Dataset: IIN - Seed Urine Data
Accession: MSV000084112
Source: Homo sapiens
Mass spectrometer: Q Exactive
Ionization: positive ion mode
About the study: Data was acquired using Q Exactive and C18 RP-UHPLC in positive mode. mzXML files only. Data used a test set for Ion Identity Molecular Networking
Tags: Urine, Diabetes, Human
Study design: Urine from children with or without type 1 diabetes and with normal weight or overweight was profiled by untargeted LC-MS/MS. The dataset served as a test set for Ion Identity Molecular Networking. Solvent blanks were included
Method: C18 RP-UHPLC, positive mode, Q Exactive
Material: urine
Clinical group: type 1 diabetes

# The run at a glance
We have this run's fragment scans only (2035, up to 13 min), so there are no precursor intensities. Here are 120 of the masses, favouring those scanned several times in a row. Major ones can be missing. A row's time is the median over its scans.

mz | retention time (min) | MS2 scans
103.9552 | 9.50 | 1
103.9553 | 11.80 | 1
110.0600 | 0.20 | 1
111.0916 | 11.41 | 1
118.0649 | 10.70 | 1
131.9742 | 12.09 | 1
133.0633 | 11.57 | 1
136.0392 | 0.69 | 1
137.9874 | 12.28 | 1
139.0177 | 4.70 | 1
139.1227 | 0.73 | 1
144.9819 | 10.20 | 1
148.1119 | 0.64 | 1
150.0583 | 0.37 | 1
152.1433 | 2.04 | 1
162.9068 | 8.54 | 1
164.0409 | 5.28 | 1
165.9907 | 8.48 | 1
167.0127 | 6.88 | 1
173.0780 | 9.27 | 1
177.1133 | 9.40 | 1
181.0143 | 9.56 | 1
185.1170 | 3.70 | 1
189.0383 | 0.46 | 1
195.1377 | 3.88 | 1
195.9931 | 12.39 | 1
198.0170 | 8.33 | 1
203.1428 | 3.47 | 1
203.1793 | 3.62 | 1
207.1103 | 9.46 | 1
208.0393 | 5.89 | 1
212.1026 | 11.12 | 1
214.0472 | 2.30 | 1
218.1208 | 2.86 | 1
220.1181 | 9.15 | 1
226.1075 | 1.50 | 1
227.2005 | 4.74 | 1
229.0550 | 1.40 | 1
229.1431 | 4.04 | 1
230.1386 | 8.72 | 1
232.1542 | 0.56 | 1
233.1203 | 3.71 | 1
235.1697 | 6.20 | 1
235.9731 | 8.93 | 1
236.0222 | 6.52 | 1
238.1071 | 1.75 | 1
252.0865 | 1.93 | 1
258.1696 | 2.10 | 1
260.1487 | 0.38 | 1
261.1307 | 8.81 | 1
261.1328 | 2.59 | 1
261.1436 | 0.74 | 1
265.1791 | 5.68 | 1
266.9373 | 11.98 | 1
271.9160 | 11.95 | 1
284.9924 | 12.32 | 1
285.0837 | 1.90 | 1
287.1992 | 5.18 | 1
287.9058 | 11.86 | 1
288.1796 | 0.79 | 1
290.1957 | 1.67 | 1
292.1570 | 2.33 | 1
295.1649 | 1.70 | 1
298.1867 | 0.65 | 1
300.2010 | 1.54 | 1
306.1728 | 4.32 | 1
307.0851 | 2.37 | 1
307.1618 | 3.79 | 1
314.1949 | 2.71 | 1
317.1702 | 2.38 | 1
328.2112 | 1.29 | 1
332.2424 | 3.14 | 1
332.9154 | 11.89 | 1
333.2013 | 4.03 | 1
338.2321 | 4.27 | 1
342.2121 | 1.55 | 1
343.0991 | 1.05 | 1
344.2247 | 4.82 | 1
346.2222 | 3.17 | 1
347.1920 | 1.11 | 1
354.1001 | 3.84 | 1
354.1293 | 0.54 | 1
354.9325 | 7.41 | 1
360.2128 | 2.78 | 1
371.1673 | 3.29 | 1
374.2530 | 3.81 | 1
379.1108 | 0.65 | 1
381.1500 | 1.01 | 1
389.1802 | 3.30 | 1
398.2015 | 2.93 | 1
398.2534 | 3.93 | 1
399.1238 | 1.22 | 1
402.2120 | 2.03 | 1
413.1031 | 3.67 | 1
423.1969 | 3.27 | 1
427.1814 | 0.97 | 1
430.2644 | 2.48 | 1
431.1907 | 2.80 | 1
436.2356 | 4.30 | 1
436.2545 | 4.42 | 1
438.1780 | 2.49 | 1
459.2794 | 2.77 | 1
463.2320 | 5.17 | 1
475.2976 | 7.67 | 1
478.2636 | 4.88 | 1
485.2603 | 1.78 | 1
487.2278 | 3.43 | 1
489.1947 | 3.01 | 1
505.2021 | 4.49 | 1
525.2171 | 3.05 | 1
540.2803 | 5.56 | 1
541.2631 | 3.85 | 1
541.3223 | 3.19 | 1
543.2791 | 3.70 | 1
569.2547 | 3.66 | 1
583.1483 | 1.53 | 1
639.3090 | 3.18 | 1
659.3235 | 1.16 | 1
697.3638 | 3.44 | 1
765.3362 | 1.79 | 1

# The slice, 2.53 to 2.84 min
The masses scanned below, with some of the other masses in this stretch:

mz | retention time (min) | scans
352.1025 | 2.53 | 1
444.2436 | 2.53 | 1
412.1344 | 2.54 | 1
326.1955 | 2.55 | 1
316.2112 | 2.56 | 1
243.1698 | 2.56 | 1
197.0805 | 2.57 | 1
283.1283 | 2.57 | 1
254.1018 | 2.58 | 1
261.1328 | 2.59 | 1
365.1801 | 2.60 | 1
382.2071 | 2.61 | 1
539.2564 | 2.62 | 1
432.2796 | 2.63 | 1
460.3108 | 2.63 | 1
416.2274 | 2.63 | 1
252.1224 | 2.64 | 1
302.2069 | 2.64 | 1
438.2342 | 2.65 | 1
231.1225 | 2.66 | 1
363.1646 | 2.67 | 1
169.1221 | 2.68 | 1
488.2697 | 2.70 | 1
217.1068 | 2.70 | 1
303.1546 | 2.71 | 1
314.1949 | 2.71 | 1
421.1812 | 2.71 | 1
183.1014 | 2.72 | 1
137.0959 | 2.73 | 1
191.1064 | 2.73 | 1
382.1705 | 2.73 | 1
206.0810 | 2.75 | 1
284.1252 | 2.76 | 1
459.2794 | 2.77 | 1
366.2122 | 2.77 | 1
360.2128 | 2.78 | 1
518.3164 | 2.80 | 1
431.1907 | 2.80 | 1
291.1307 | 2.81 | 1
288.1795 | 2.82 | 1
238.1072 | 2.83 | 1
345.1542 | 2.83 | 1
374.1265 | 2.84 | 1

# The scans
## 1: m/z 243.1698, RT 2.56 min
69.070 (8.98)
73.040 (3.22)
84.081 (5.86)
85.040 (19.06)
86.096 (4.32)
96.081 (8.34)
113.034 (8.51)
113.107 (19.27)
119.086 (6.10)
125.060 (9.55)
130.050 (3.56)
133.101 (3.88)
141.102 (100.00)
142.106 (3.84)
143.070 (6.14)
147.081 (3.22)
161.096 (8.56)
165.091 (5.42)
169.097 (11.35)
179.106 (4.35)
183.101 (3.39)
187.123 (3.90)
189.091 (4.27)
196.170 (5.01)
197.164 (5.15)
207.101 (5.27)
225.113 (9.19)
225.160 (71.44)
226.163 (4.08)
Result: C12H23N2O3+; most likely C12H22N2O3 as [M+H]+. No structure assigned.
Assigned peaks: 225.160 = C12H21N2O2+ (loss of H2O); 197.164 = C11H21N2O+ (loss of CH2O2); 179.106 = C11H15O2+; 169.097 = C8H13N2O2+ (loss of C4H10O); 165.091 = C10H13O2+; 161.096 = C11H13O+; 143.070 = C7H11O3+ (loss of C5H12N2); 141.102 = C7H13N2O+ (loss of C5H10O2); 125.060 = C7H9O2+ (loss of C5H14N2O); 119.086 = C9H11+; 113.107 = C6H13N2+ (loss of C6H10O3); 113.034 = C4H5N2O2+ (loss of C8H18O); 96.081 = C6H10N+ (loss of C6H13NO3); 86.096 = C5H12N+ (loss of C7H11NO3); 85.040 = C3H5N2O+ (loss of C9H18O2); 84.081 = C5H10N+ (loss of C7H13NO3); 69.070 = C5H9+ (loss of C7H14N2O3)

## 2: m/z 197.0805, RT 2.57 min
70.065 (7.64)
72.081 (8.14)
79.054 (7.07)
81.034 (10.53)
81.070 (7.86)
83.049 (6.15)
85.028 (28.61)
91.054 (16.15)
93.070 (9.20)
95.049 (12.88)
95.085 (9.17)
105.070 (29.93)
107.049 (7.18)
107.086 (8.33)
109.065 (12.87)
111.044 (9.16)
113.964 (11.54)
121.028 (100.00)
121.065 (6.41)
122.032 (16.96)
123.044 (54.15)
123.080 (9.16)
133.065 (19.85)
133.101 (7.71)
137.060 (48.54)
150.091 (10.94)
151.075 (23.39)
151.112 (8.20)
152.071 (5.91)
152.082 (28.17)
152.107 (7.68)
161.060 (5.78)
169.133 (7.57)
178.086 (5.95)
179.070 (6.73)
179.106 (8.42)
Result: Composition C10H13O4+; not identified further.
Assigned peaks: 179.070 = C10H11O3+ (loss of H2O); 161.060 = C10H9O2+ (loss of 2 H2O); 151.075 = C9H11O2+ (loss of CH2O2); 137.060 = C8H9O2+ (loss of C2H4O2); 133.065 = C9H9O+ (loss of CH2O2 + H2O); 123.080 = C8H11O+ (loss of C2H2O3); 123.044 = C7H7O2+ (loss of C3H6O2); 121.065 = C8H9O+ (loss of C2H4O3); 121.028 = C7H5O2+ (loss of C3H8O2); 111.044 = C6H7O2+ (loss of C4H6O2); 109.065 = C7H9O+ (loss of C3H4O3); 107.086 = C8H11+ (loss of C2H2O4); 107.049 = C7H7O+ (loss of C3H6O3); 105.070 = C8H9+ (loss of C2H4O4); 95.085 = C7H11+ (loss of C3H2O4); 95.049 = C6H7O+ (loss of C4H6O3); 93.070 = C7H9+ (loss of C3H4O4); 91.054 = C7H7+ (loss of C3H6O4); 85.028 = C4H5O2+ (loss of C6H8O2); 83.049 = C5H7O+ (loss of C5H6O3); 81.070 = C6H9+ (loss of C4H4O4); 81.034 = C5H5O+ (loss of C5H8O3); 79.054 = C6H7+ (loss of C4H6O4)

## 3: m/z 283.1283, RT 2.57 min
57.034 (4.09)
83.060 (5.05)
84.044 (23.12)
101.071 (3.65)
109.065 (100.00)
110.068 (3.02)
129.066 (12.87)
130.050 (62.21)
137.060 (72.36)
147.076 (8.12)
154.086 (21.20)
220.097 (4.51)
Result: Level 3: related to the [M+H]+ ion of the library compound, CC=CC=CC(=O)NC(CCC(N)=O)C(=O)O, with +C2H2O (+42.0106 Da). That gives C13H18N2O5 ([M+H]+). The link is tentative.
Assigned peaks: 154.086 = C8H12NO2+ (loss of C5H7NO3); 147.076 = C5H11N2O3+ (loss of C8H8O2); 137.060 = C8H9O2+ (loss of C5H10N2O3); 130.050 = C5H8NO3+ (loss of C8H11NO2); 129.066 = C5H9N2O2+ (loss of C8H10O3); 109.065 = C7H9O+ (loss of C6H10N2O4); 101.071 = C4H9N2O+ (loss of C9H10O4); 84.044 = C4H6NO+ (loss of C9H13NO4); 83.060 = C4H7N2+; 57.034 = C3H5O+

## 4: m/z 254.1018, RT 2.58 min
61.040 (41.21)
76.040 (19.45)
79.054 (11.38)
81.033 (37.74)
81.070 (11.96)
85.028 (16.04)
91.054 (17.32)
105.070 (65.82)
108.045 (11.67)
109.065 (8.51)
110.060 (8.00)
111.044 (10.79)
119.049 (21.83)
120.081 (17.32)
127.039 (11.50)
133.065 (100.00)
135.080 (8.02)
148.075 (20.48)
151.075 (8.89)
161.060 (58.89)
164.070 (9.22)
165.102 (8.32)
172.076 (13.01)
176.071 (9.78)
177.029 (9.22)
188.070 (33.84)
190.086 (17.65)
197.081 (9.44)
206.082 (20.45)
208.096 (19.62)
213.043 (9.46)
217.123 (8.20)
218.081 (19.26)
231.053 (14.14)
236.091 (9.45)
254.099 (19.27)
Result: Composition C12H16NO5+; not identified further.
Assigned peaks: 236.091 = C12H14NO4+ (loss of H2O); 218.081 = C12H12NO3+ (loss of 2 H2O); 208.096 = C11H14NO3+ (loss of CH2O2); 206.082 = C11H12NO3+ (loss of CH4O2); 197.081 = C10H13O4+ (loss of C2H3NO); 190.086 = C11H12NO2+ (loss of CH2O2 + H2O); 188.070 = C11H10NO2+; 176.071 = C10H10NO2+ (loss of C2H6O3); 172.076 = C11H10NO+; 164.070 = C9H10NO2+ (loss of C3H6O3); 161.060 = C10H9O2+ (loss of C2H7NO3); 151.075 = C9H11O2+ (loss of C3H5NO3); 148.075 = C9H10NO+ (loss of C3H6O4); 135.080 = C9H11O+ (loss of C3H5NO4); 133.065 = C9H9O+ (loss of C3H7NO4); 127.039 = C6H7O3+ (loss of C6H9NO2); 120.081 = C8H10N+ (loss of C4H6O5); 119.049 = C8H7O+ (loss of C4H9NO4); 111.044 = C6H7O2+ (loss of C6H9NO3); 110.060 = C6H8NO+ (loss of C6H8O4); 109.065 = C7H9O+ (loss of C5H7NO4); 108.045 = C6H6NO+ (loss of C6H10O4); 105.070 = C8H9+ (loss of C4H7NO5); 91.054 = C7H7+ (loss of C5H9NO5); 85.028 = C4H5O2+ (loss of C8H11NO3); 81.070 = C6H9+ (loss of C6H7NO5); 81.033 = C5H5O+ (loss of C7H11NO4); 79.054 = C6H7+ (loss of C6H9NO5); 76.040 = C2H6NO2+ (loss of C10H10O3)

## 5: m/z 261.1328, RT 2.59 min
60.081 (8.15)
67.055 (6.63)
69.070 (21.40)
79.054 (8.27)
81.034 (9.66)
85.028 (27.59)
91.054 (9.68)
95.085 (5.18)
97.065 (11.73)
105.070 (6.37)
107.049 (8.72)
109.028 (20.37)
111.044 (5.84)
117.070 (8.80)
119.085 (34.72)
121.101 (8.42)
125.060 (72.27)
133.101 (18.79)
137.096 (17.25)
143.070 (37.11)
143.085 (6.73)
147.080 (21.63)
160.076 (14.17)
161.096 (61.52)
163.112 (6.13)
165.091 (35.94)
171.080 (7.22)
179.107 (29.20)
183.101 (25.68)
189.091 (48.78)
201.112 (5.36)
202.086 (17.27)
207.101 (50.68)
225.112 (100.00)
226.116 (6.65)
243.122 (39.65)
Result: C12H21O6+; most likely C12H20O6 as [M+H]+. No structure assigned.
Assigned peaks: 243.122 = C12H19O5+ (loss of H2O); 225.112 = C12H17O4+ (loss of 2 H2O); 207.101 = C12H15O3+ (loss of 3 H2O); 201.112 = C10H17O4+ (loss of C2H4O2); 189.091 = C12H13O2+; 183.101 = C10H15O3+ (loss of C2H6O3); 179.107 = C11H15O2+; 171.080 = C12H11O+; 165.091 = C10H13O2+; 163.112 = C11H15O+; 161.096 = C11H13O+; 147.080 = C10H11O+; 143.085 = C11H11+; 143.070 = C7H11O3+ (loss of C5H10O3); 137.096 = C9H13O+ (loss of C3H8O5); 133.101 = C10H13+; 125.060 = C7H9O2+ (loss of C5H12O4); 121.101 = C9H13+ (loss of C3H8O6); 119.085 = C9H11+; 117.070 = C9H9+; 111.044 = C6H7O2+ (loss of C6H14O4); 109.028 = C6H5O2+; 107.049 = C7H7O+; 105.070 = C8H9+; 97.065 = C6H9O+ (loss of C6H12O5); 95.085 = C7H11+ (loss of C5H10O6); 91.054 = C7H7+; 85.028 = C4H5O2+ (loss of C8H16O4); 81.034 = C5H5O+ (loss of C7H16O5); 79.054 = C6H7+ (loss of C6H14O6); 69.070 = C5H9+ (loss of C7H12O6); 67.055 = C5H7+ (loss of C7H14O6)

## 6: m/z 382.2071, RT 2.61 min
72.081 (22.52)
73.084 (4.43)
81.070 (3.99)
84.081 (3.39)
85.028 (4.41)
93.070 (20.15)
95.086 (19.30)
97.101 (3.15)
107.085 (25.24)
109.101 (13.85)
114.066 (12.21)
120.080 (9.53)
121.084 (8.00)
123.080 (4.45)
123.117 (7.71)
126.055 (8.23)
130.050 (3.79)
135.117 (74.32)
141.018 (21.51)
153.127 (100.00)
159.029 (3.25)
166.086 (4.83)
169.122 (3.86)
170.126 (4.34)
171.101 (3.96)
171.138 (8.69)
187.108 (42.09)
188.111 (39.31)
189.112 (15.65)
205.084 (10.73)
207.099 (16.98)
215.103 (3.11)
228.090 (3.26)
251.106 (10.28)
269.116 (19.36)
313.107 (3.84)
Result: Composition C16H32NO9+; not identified further.
Assigned peaks: 171.138 = C10H19O2+; 166.086 = C9H12NO2+; 153.127 = C10H17O+; 141.018 = C6H5O4+; 135.117 = C10H15+; 123.117 = C9H15+; 123.080 = C8H11O+; 109.101 = C8H13+; 107.085 = C8H11+; 95.086 = C7H11+; 93.070 = C7H9+; 85.028 = C4H5O2+

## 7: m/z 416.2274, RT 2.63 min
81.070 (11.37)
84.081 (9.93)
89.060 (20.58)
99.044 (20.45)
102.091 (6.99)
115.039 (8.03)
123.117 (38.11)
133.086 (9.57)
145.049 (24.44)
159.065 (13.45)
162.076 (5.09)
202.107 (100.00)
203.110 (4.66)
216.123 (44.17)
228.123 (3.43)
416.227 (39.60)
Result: C20H34NO8+; most likely C20H33NO8 as [M+H]+. No structure assigned.
Assigned peaks: 416.227 = C20H34NO8+ (precursor); 216.123 = C10H18NO4+; 202.107 = C9H16NO4+; 162.076 = C6H12NO4+; 159.065 = C7H11O4+; 145.049 = C6H9O4+; 133.086 = C6H13O3+; 123.117 = C9H15+; 115.039 = C5H7O3+; 102.091 = C5H12NO+; 99.044 = C5H7O2+; 89.060 = C4H9O2+; 84.081 = C5H10N+; 81.070 = C6H9+

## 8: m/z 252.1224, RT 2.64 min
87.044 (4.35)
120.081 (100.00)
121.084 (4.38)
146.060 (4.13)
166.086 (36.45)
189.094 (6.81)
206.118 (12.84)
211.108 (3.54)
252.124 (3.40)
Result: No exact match. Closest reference: 3-hydroxypentanoyl phenylalanine, CCC(O)CC(=O)NC(Cc1ccccc1)C(=O)O ([M+H]+ 266.1387), shifted by -14.0157 (-CH2). That gives C13H17NO4 ([M+H]+). Suggests one CH2 fewer (demethylated form or lower homolog).
Assigned peaks: 252.124 = C13H18NO4+ (precursor); 206.118 = C12H16NO2+ (loss of CH2O2); 166.086 = C9H12NO2+ (loss of C4H6O2); 146.060 = C9H8NO+ (loss of C4H10O3); 120.081 = C8H10N+ (loss of C5H8O4); 87.044 = C4H7O2+ (loss of C9H11NO2)

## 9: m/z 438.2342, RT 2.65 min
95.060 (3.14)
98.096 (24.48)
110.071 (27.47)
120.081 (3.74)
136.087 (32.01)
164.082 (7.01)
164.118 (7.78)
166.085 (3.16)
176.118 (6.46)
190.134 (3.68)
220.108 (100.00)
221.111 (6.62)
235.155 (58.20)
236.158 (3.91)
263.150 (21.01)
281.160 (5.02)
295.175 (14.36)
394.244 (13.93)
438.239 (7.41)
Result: C20H32N5O6+; most likely C10H14N2O3 as [2M+NH4]+. No structure assigned. Class: Carboxylic acids and derivatives. Another ion of the same compound would help confirm this.
Assigned peaks: 438.239 = C20H32N5O6+ (precursor); 394.244 = C19H32N5O4+ (loss of CO2); 281.160 = C13H21N4O3+ (loss of C7H11NO3); 263.150 = C13H19N4O2+ (loss of C7H13NO4); 235.155 = C12H19N4O+; 220.108 = C11H14N3O2+; 176.118 = C10H14N3+; 164.118 = C9H14N3+; 164.082 = C8H10N3O+; 136.087 = C7H10N3+; 110.071 = C5H8N3+; 98.096 = C6H12N+

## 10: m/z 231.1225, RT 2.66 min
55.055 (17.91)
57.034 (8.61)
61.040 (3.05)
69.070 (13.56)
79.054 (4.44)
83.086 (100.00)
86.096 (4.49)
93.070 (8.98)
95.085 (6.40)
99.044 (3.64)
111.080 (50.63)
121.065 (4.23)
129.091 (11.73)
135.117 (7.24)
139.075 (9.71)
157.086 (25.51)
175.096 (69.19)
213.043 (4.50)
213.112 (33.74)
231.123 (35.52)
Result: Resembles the [M+H]+ spectrum of Suberyl glycine (O=C(O)CCCCCCC(=O)NCC(=O)O, m/z 232.1179); the precursor differs by +CH -N. Likely C11H18O5, observed as [M+H]+. The formula is firmer than the structure.
Assigned peaks: 231.123 = C11H19O5+ (precursor); 213.112 = C11H17O4+ (loss of H2O); 175.096 = C8H15O4+ (loss of C3H4O); 157.086 = C8H13O3+ (loss of C3H6O2); 139.075 = C8H11O2+ (loss of C3H8O3); 129.091 = C7H13O2+ (loss of C4H6O3); 121.065 = C8H9O+; 111.080 = C7H11O+ (loss of C4H8O4); 95.085 = C7H11+ (loss of C4H8O5); 93.070 = C7H9+ (loss of C4H10O5); 83.086 = C6H11+ (loss of C5H8O5); 79.054 = C6H7+ (loss of C5H12O5); 69.070 = C5H9+ (loss of C6H10O5); 55.055 = C4H7+ (loss of C7H12O5)

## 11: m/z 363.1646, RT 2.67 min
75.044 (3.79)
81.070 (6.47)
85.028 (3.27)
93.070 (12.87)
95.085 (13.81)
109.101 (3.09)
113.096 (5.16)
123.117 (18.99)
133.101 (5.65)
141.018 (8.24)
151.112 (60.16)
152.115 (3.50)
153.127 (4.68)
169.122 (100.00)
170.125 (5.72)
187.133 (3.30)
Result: Tentative composition C16H27O9+.
Assigned peaks: 169.122 = C10H17O2+ (loss of C6H10O7); 153.127 = C10H17O+; 151.112 = C10H15O+; 141.018 = C6H5O4+; 133.101 = C10H13+; 123.117 = C9H15+; 113.096 = C7H13O+; 95.085 = C7H11+; 93.070 = C7H9+; 81.070 = C6H9+

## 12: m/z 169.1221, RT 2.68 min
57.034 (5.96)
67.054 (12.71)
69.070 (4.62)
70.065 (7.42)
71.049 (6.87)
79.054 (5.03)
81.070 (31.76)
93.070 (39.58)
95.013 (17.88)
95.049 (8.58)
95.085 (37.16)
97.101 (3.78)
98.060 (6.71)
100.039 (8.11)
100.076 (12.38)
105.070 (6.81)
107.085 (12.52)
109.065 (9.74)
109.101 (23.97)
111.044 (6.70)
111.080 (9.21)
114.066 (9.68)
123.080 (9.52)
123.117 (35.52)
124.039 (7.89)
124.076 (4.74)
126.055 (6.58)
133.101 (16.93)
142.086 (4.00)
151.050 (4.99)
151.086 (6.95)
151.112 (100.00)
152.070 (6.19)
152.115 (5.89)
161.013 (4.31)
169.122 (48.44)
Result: Composition C10H17O2+; not identified further.
Assigned peaks: 169.122 = C10H17O2+ (precursor); 151.112 = C10H15O+ (loss of H2O); 133.101 = C10H13+ (loss of 2 H2O); 123.117 = C9H15+ (loss of CH2O2); 123.080 = C8H11O+ (loss of C2H6O); 111.080 = C7H11O+ (loss of C3H6O); 111.044 = C6H7O2+ (loss of C4H10); 109.101 = C8H13+ (loss of C2H4O2); 109.065 = C7H9O+ (loss of C3H8O); 107.085 = C8H11+ (loss of C2H6O2); 105.070 = C8H9+; 95.085 = C7H11+ (loss of C3H6O2); 95.049 = C6H7O+ (loss of C4H10O); 93.070 = C7H9+ (loss of C3H8O2); 81.070 = C6H9+ (loss of C4H8O2); 79.054 = C6H7+ (loss of C4H10O2); 71.049 = C4H7O+ (loss of C6H10O); 69.070 = C5H9+ (loss of C5H8O2); 67.054 = C5H7+ (loss of C5H10O2); 57.034 = C3H5O+ (loss of C7H12O)

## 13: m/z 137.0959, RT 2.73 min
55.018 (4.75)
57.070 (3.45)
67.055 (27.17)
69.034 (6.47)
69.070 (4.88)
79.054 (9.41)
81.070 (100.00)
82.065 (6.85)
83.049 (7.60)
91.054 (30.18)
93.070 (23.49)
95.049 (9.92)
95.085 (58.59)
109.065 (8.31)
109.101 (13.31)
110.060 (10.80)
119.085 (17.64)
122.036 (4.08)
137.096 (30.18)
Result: Composition C9H13O+; not identified further.
Assigned peaks: 137.096 = C9H13O+ (precursor); 119.085 = C9H11+ (loss of H2O); 109.101 = C8H13+ (loss of CO); 109.065 = C7H9O+ (loss of C2H4); 95.085 = C7H11+ (loss of C2H2O); 95.049 = C6H7O+ (loss of C3H6); 93.070 = C7H9+ (loss of C2H4O); 91.054 = C7H7+ (loss of C2H6O); 83.049 = C5H7O+ (loss of C4H6); 81.070 = C6H9+ (loss of C3H4O); 79.054 = C6H7+ (loss of C3H6O); 69.070 = C5H9+ (loss of C4H4O); 69.034 = C4H5O+ (loss of C5H8); 67.055 = C5H7+ (loss of C4H6O); 55.018 = C3H3O+ (loss of C6H10)

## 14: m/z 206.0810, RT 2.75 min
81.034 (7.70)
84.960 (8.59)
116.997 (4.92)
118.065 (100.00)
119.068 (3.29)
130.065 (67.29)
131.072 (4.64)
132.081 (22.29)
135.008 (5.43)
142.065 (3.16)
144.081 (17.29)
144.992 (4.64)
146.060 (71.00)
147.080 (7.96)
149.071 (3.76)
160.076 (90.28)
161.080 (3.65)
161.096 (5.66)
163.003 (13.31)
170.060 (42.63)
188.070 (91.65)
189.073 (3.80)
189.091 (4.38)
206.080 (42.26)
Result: Level 2: Indolelactic acid | C11H11NO3 | [M+H]+ | O=C(O)C(O)Cc1c[nH]c2ccccc12 Stereochemistry is not determined. Compound class: Organoheterocyclic compounds > Indoles and derivatives.
Assigned peaks: 206.080 = C11H12NO3+ (precursor); 188.070 = C11H10NO2+ (loss of H2O); 170.060 = C11H8NO+ (loss of 2 H2O); 160.076 = C10H10NO+ (loss of CH2O2); 146.060 = C9H8NO+ (loss of C2H4O2); 144.081 = C10H10N+ (loss of CH2O3); 142.065 = C10H8N+ (loss of CH2O2 + H2O); 132.081 = C9H10N+ (piece *Cc1c[nH]c2ccccc12); 130.065 = C9H8N+ indolylmethyl (quinolinium); 118.065 = C8H8N+ (piece *c1c[nH]c2ccccc12)

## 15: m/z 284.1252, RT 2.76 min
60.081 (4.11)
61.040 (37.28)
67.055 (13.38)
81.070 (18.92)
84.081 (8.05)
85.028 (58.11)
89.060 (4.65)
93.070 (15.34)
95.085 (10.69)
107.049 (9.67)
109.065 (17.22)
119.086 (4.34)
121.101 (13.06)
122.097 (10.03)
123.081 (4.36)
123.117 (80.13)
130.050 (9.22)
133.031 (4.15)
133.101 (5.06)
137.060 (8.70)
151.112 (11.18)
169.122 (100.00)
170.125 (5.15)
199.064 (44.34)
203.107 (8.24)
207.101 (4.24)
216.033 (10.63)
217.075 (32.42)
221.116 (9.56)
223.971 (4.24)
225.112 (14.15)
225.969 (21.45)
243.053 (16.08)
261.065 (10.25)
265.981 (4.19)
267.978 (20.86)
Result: Small ions: 169.122 C10H17O2+, 151.112 C10H15O+, 137.060 C8H9O2+, 133.101 C10H13+, 130.050 C5H8NO3+, 123.117 C9H15+, 122.097 C8H12N+, 121.101 C9H13+, 109.065 C7H9O+, 107.049 C7H7O+, 95.085 C7H11+, 93.070 C7H9+, 85.028 C4H5O2+, 84.081 C5H10N+, 81.070 C6H9+, 67.055 C5H7+. Often a marker: 85.028 (the acylcarnitine marker); isomers are possible.

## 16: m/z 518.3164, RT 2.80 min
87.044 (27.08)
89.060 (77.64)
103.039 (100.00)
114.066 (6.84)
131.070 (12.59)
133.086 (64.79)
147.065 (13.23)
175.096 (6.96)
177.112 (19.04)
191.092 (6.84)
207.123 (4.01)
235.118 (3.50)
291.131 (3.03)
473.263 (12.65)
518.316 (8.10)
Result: C22H48NO12+; most likely C22H44O12 as [M+NH4]+. No structure assigned. Class: Carboxylic acids and derivatives.
Assigned peaks: 518.316 = C22H48NO12+ (precursor); 207.123 = C9H19O5+; 191.092 = C8H15O5+; 177.112 = C8H17O4+; 175.096 = C8H15O4+; 147.065 = C6H11O4+; 133.086 = C6H13O3+; 131.070 = C6H11O3+; 103.039 = C4H7O3+; 89.060 = C4H9O2+; 87.044 = C4H7O2+
Structure candidates for C22H44O12 [M+NH4]+, most likely first: CCOC(=O)COCCOCCOCCOCCOCCOCCOCCOCCOCCO (in silico) 0.20; COC(=O)CCOCCOCCOCCOCCOCCOCCOCCOCCOCCO 0.03; none of these 0.77

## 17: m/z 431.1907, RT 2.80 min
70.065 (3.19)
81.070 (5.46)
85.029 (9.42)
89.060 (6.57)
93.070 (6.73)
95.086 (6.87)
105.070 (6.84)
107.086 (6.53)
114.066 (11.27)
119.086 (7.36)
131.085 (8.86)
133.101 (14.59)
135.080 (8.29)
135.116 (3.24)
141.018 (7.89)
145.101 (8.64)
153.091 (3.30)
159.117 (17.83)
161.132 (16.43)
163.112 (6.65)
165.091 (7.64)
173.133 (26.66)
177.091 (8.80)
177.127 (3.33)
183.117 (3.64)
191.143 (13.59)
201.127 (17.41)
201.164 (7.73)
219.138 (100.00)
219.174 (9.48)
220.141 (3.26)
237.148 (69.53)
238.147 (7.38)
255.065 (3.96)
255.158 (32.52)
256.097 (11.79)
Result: C20H31O10+; most likely C20H30O10 as [M+H]+. No structure assigned.
Assigned peaks: 237.148 = C14H21O3+ (loss of C6H10O7); 219.174 = C15H23O+; 219.138 = C14H19O2+; 201.164 = C15H21+; 201.127 = C14H17O+; 191.143 = C13H19O+; 177.091 = C11H13O2+; 173.133 = C13H17+; 165.091 = C10H13O2+; 163.112 = C11H15O+; 161.132 = C12H17+; 159.117 = C12H15+; 145.101 = C11H13+; 141.018 = C6H5O4+; 135.080 = C9H11O+; 133.101 = C10H13+; 131.085 = C10H11+; 119.086 = C9H11+; 107.086 = C8H11+; 105.070 = C8H9+; 95.086 = C7H11+; 93.070 = C7H9+; 89.060 = C4H9O2+; 85.029 = C4H5O2+; 81.070 = C6H9+

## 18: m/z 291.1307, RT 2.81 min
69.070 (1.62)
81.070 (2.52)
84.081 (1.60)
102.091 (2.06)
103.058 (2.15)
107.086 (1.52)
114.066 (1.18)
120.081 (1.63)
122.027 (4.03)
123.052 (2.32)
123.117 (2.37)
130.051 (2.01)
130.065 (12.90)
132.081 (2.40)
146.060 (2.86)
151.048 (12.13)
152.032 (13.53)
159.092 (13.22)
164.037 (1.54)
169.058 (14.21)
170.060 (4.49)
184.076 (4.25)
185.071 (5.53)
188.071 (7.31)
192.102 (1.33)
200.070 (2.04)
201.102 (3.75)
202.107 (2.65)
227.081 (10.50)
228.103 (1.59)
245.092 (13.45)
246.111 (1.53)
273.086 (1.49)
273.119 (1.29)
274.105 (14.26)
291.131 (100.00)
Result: C13H20N2NaO4+; most likely C13H20N2O4 as [M+Na]+. No structure assigned. Class: Carboxylic acids and derivatives.
Assigned peaks: 291.131 = C13H20N2NaO4+ (precursor); 274.105 = C13H17NNaO4+ (loss of NH3); 246.111 = C12H17NNaO3+ (loss of CH3NO); 202.107 = C9H16NO4+ (loss of C4H4NNa); 201.102 = C12H13N2O+; 200.070 = C12H10NO2+; 192.102 = C11H14NO2+ (loss of C2H6NNaO2); 188.071 = C11H10NO2+; 185.071 = C11H9N2O+; 184.076 = C12H10NO+; 169.058 = C5H10N2NaO3+ (loss of C8H10O); 159.092 = C10H11N2+; 152.032 = C5H7NNaO3+ (loss of C8H13NO); 151.048 = C5H8N2NaO2+ (loss of C8H12O2); 146.060 = C9H8NO+; 132.081 = C9H10N+ (loss of C4H10NNaO4); 130.065 = C9H8N+; 130.051 = C6H7N2Na+•; 123.117 = C9H15+ (loss of C4H5N2NaO4); 123.052 = C4H8N2NaO+ (loss of C9H12O3); 120.081 = C8H10N+ (loss of C5H10NNaO4); 107.086 = C8H11+ (loss of C5H9N2NaO4); 102.091 = C5H12NO+ (loss of C8H8NNaO3); 84.081 = C5H10N+; 81.070 = C6H9+; 69.070 = C5H9+

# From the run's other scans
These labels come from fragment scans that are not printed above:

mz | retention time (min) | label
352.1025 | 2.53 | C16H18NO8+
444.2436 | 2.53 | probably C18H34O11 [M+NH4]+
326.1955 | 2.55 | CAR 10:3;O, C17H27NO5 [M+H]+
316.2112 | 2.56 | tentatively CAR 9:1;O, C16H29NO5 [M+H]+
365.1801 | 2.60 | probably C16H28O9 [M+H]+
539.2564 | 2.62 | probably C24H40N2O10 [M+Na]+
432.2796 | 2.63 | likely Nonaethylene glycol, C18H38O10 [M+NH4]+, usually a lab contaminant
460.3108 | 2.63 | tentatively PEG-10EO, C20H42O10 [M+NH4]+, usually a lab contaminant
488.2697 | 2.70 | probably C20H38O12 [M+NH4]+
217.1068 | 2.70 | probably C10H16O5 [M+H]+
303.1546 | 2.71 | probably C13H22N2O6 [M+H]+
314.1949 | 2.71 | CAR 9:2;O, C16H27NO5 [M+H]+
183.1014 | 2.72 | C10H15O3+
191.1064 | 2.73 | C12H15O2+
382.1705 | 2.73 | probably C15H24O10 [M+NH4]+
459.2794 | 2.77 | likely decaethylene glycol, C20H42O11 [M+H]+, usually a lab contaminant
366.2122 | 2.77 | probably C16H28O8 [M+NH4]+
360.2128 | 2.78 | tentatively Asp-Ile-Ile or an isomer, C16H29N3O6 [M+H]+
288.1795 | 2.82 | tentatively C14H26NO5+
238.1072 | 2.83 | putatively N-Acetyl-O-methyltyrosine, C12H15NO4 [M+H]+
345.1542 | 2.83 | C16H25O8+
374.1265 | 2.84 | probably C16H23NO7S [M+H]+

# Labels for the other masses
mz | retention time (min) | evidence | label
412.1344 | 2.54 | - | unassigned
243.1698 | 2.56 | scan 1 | probably C12H22N2O3 [M+H]+
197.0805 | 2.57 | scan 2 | C10H13O4+
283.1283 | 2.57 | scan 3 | probably C13H18N2O5 [M+H]+
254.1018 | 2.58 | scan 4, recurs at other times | C12H16NO5+ (perhaps background, or a peak's tail)
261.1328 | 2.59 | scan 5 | probably C12H20O6 [M+H]+
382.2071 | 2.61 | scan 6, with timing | probably [M+NH4]+ of the molecule that gives 365.1801 (C16H28O9)
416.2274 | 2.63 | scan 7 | probably C20H33NO8 [M+H]+
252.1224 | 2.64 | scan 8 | probably C13H17NO4 [M+H]+
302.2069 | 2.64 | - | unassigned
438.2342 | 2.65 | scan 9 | probably C10H14N2O3 [2M+NH4]+
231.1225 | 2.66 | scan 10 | probably C11H18O5 [M+H]+
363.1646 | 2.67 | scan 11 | tentatively C16H27O9+
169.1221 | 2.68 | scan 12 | C10H17O2+
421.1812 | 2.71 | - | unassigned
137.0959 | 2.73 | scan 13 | C9H13O+
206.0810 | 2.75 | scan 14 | putatively Indolelactic acid, C11H11NO3 [M+H]+
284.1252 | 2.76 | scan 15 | unassigned
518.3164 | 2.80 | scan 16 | probably C22H44O12 [M+NH4]+
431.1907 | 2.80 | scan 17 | probably C20H30O10 [M+H]+
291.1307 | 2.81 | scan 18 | probably C13H20N2O4 [M+Na]+

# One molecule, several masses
- At 2.60 min, 2 masses probably come from one molecule, C16H28O9: 365.1801 [M+H]+ and 382.2071 [M+NH4]+.